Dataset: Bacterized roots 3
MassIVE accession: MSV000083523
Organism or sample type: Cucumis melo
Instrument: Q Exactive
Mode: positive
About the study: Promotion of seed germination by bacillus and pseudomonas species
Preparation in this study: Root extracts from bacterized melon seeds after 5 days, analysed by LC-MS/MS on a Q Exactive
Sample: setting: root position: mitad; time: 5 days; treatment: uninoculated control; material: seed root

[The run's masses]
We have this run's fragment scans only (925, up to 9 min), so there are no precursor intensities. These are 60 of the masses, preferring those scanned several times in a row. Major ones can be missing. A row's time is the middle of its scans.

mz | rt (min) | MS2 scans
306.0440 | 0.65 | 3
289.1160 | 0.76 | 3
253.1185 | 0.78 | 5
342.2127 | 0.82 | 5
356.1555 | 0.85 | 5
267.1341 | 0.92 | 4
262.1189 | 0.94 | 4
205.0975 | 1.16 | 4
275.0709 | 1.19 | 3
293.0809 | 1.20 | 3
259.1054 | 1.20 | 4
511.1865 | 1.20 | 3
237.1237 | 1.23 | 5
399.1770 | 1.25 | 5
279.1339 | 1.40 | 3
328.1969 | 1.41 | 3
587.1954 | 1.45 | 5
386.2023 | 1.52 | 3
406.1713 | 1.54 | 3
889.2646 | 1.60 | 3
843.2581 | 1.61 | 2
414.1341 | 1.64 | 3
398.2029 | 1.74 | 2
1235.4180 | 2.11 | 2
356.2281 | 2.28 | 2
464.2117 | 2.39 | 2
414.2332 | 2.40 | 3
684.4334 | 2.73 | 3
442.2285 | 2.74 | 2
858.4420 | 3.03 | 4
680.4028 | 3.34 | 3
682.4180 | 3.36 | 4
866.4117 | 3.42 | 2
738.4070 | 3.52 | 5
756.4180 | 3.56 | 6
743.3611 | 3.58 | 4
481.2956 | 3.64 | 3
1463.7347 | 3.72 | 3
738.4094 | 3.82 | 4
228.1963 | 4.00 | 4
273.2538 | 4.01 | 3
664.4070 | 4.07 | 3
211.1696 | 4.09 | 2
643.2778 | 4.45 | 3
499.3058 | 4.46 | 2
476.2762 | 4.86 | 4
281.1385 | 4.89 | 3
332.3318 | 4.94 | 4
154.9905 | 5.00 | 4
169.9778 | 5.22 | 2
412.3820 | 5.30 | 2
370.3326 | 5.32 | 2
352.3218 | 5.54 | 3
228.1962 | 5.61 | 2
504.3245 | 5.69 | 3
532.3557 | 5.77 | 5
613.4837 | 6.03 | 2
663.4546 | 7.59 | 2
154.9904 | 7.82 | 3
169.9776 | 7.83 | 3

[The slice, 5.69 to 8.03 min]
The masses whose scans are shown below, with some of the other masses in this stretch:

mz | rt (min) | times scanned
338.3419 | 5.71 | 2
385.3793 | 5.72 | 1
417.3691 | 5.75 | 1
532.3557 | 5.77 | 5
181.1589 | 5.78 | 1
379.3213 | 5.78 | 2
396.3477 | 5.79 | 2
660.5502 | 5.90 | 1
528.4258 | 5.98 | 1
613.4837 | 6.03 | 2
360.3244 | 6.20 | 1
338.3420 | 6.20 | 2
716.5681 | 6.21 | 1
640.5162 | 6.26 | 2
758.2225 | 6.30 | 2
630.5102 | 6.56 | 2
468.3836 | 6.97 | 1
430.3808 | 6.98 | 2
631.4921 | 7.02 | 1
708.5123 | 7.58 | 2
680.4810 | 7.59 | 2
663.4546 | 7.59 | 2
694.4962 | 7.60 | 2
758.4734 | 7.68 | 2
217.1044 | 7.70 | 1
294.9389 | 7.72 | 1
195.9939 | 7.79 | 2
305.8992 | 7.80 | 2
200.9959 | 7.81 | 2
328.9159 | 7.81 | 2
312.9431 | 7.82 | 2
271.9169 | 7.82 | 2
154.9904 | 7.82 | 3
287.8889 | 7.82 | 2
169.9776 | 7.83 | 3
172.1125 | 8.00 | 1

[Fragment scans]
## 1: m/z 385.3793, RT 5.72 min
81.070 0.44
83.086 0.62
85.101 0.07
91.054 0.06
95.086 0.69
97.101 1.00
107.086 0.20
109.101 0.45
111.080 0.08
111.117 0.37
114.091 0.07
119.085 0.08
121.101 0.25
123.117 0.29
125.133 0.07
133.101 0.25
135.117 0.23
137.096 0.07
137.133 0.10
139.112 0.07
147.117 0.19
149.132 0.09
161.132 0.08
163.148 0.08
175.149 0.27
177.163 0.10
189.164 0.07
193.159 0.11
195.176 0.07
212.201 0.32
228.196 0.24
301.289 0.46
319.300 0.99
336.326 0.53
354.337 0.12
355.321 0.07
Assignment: Precursor loses CH5N to 354.337. Fragments with one fitting formula: 163.148 C12H19+, 161.132 C12H17+, 149.132 C11H17+, 147.117 C11H15+, 137.133 C10H17+, 135.117 C10H15+, 133.101 C10H13+, 125.133 C9H17+, 123.117 C9H15+, 121.101 C9H13+, 119.085 C9H11+, 114.091 C6H12NO+, 111.117 C8H15+, 109.101 C8H13+, 107.086 C8H11+, 97.101 C7H13+, 95.086 C7H11+, 91.054 C7H7+, 85.101 C6H13+, 83.086 C6H11+, 81.070 C6H9+. Ranked ion formulas (unconfirmed): C23H49N2O2+, score 0.37.

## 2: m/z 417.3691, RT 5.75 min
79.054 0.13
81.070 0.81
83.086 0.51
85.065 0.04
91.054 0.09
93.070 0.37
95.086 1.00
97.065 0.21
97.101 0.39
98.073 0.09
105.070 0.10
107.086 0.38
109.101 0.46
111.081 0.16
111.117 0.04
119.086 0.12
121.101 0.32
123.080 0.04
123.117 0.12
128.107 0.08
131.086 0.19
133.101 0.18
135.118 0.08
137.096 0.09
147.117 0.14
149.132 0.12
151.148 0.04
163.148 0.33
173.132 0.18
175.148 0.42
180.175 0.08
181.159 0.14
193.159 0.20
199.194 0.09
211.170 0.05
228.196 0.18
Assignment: Ranked ion formulas (unconfirmed): C23H49N2O4+, score 0.66. Under C23H49N2O4+: fragments: 228.196 C13H26NO2+, 211.170 C13H23O2+, 193.159 C13H21O+, 181.159 C12H21O+, 180.175 C12H22N+, 175.148 C13H19+, 173.132 C13H17+, 163.148 C12H19+, 151.148 C11H19+, 149.132 C11H17+, 147.117 C11H15+, 137.096 C9H13O+, 135.118 C10H15+, 133.101 C10H13+, 131.086 C10H11+, 128.107 C7H14NO+, 123.117 C9H15+, 123.080 C8H11O+, 121.101 C9H13+, 119.086 C9H11+, 111.081 C7H11O+, 109.101 C8H13+, 107.086 C8H11+, 105.070 C8H9+, 97.101 C7H13+, 97.065 C6H9O+, 95.086 C7H11+, 93.070 C7H9+, 91.054 C7H7+, 85.065 C5H9O+, 83.086 C6H11+, 81.070 C6H9+, 79.054 C6H7+.

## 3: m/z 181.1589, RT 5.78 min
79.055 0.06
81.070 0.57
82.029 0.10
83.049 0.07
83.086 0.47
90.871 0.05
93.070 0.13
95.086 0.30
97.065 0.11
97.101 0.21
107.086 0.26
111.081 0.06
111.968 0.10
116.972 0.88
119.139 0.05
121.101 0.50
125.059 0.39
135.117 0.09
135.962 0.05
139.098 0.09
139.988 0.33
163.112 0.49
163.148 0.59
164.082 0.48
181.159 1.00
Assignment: Composition C12H21O+; not identified further. Confidence 0.93.
Peak assignments: 79.055 C6H7+ (loss of C6H14O); 81.070 C6H9+ (loss of C6H12O); 83.049 C5H7O+ (loss of C7H14); 83.086 C6H11+ (loss of C6H10O); 93.070 C7H9+ (loss of C5H12O); 95.086 C7H11+ (loss of C5H10O); 97.065 C6H9O+ (loss of C6H12); 97.101 C7H13+ (loss of C5H8O); 107.086 C8H11+ (loss of C4H10O); 111.081 C7H11O+ (loss of C5H10); 121.101 C9H13+ (loss of C3H8O); 135.117 C10H15+ (loss of C2H6O); 163.148 C12H19+ (loss of H2O); 181.159 C12H21O+ precursor

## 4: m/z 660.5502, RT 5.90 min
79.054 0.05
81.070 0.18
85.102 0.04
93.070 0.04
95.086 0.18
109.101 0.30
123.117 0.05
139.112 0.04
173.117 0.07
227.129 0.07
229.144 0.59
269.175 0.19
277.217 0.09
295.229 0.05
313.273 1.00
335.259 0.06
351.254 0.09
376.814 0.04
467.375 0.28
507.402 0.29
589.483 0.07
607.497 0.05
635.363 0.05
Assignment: Fragments with one fitting formula: 109.101 C8H13+, 95.086 C7H11+, 81.070 C6H9+.

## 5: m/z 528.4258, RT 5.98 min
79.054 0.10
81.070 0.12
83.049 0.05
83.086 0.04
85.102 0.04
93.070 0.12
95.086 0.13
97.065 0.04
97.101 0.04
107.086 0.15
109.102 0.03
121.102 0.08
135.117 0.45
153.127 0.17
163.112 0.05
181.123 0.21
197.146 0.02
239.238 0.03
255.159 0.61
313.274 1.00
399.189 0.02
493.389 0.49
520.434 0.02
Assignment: Ion formula probably C30H58NO6+.
Peak assignments: 79.054 C6H7+; 81.070 C6H9+; 83.049 C5H7O+; 93.070 C7H9+; 95.086 C7H11+; 107.086 C8H11+; 121.102 C9H13+; 135.117 C10H15+; 153.127 C10H17O+; 163.112 C11H15O+; 181.123 C11H17O2+; 255.159 C14H23O4+; 313.274 C19H37O3+; 493.389 C30H53O5+ (loss of H2O + NH3)

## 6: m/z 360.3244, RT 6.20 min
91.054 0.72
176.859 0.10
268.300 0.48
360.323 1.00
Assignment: A weak lead: FA 22:1 amide, C22H43NO, [M+Na]+. This ion alone may not settle the call. Confidence 0.52.
Peak assignments: 91.054 C7H7+; 268.300 C18H38N+ (loss of C4H5NaO); 360.323 C22H43NNaO+ precursor

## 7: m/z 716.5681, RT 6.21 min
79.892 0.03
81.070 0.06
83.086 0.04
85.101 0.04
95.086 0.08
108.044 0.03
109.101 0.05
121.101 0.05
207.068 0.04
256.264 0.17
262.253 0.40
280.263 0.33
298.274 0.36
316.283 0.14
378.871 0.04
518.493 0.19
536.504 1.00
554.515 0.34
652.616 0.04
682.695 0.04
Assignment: A weak lead: HexCer 34:1;O3, C40H77NO9, [M+H]+. Confidence 0.52.
Peak assignments: 81.070 C6H9+; 95.086 C7H11+; 109.101 C8H13+; 121.101 C9H13+; 256.264 C16H34NO+; 262.253 C18H32N+; 280.263 C18H34NO+; 298.274 C18H36NO2+; 518.493 C34H64NO2+ (loss of C6H14O7); 536.504 C34H66NO3+ (loss of C6H12O6); 554.515 C34H68NO4+ (loss of C6H10O5)

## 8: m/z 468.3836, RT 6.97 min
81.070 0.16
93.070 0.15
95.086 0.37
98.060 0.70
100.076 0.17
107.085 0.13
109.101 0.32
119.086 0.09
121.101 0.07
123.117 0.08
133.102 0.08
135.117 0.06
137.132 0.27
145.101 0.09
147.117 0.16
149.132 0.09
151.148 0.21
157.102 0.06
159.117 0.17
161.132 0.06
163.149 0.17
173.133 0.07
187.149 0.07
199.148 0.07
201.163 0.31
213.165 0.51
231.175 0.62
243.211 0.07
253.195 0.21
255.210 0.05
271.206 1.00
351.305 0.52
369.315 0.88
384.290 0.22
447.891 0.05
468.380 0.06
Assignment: Ion formula probably C31H50NO2+. Confidence 0.53.
Peak assignments: 81.070 C6H9+; 93.070 C7H9+; 95.086 C7H11+; 98.060 C5H8NO+; 100.076 C5H10NO+; 107.085 C8H11+; 109.101 C8H13+; 119.086 C9H11+; 121.101 C9H13+; 123.117 C9H15+; 133.102 C10H13+; 135.117 C10H15+; 137.132 C10H17+; 145.101 C11H13+; 147.117 C11H15+; 149.132 C11H17+; 151.148 C11H19+; 157.102 C12H13+; 159.117 C12H15+; 163.149 C12H19+; 173.133 C13H17+; 187.149 C14H19+; 199.148 C15H19+; 201.163 C15H21+; 213.165 C16H21+; 231.175 C16H23O+; 243.211 C18H27+; 253.195 C19H25+; 255.210 C19H27+; 271.206 C19H27O+ (loss of C12H23NO); 351.305 C26H39+ (loss of C5H11NO2); 369.315 C26H41O+ (loss of C5H9NO); 384.290 C25H38NO2+ (loss of C6H12); 468.380 C31H50NO2+ precursor

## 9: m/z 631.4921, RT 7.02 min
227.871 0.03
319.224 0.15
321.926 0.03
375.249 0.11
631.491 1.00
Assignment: Composition C37H68NaO6+; not identified further. This ion alone may not settle the call.

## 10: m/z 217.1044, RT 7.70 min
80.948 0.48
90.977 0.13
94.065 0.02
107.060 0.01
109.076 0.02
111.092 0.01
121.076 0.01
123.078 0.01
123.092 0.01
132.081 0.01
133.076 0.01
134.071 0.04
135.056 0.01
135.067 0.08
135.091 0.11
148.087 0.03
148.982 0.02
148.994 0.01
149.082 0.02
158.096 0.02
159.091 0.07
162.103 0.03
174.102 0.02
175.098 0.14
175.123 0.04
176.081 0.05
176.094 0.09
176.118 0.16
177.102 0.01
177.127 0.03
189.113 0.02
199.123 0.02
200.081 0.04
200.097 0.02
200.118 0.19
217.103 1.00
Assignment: Fragments with one fitting formula: 162.103 C9H12N3+, 148.087 C8H10N3+, 135.091 C8H11N2+, 135.067 C6H7N4+, 134.071 C7H8N3+.

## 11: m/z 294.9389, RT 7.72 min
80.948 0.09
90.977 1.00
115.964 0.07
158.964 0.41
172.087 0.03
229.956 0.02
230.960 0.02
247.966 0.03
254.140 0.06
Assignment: Likely salt cluster ion. Confidence 0.80.

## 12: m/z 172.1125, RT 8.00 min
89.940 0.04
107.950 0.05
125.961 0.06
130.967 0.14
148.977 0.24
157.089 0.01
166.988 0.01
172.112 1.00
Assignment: Likely inorganic or metal-containing ion. Confidence 0.80.

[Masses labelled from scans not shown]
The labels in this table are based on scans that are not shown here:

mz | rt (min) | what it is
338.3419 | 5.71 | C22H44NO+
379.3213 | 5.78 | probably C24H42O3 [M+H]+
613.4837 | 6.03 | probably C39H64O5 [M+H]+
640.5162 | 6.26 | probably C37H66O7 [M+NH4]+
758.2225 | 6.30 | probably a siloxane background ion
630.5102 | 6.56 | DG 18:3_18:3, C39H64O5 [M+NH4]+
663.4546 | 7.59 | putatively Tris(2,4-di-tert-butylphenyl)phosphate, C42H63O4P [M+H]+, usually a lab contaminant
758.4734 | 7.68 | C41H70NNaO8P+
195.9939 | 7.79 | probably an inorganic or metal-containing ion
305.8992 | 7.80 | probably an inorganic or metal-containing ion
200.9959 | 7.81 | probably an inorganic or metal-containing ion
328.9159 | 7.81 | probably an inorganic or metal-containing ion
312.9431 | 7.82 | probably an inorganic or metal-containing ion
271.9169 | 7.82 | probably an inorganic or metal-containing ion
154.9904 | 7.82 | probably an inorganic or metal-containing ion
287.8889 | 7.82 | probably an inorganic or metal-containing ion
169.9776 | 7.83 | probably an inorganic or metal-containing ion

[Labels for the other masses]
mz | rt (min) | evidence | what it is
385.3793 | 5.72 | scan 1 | not assigned
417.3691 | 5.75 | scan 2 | not assigned
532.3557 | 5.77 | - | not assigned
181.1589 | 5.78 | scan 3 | C12H21O+
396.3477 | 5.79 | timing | probably [M+NH4]+ of the molecule that gives 379.3213 (C24H42O3)
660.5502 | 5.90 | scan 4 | not assigned
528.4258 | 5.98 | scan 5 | tentatively C30H58NO6+
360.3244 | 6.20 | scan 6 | tentatively FA 22:1 amide, C22H43NO [M+Na]+, usually a lab contaminant
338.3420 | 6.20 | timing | probably [M+H]+ of the molecule that gives 360.3244 (tentatively FA 22:1 amide), usually a lab contaminant
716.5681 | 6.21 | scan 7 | tentatively HexCer 34:1;O3, C40H77NO9 [M+H]+
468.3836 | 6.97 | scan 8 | tentatively C31H50NO2+
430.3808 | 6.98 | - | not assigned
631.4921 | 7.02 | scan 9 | probably C37H68NaO6+
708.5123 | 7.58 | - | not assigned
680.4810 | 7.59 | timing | probably [M+NH4]+ of the molecule that gives 663.4546 (putatively Tris(2,4-di-tert-butylphenyl)phosphate), usually a lab contaminant
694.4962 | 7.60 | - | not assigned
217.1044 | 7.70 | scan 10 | not assigned
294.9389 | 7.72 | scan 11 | probably a salt cluster ion
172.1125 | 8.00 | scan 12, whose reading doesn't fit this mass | not assigned

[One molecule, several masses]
- At 5.78 min, 2 masses probably come from one molecule, C24H42O3: 379.3213 [M+H]+ and 396.3477 [M+NH4]+.
- At 6.20 min, 2 masses probably come from one molecule, tentatively FA 22:1 amide (C22H43NO), usually a lab contaminant: 360.3244 [M+Na]+ and 338.3420 [M+H]+.
- At 7.59 min, 2 masses probably come from one molecule, putatively Tris(2,4-di-tert-butylphenyl)phosphate (C42H63O4P), usually a lab contaminant: 663.4546 [M+H]+ and 680.4810 [M+NH4]+.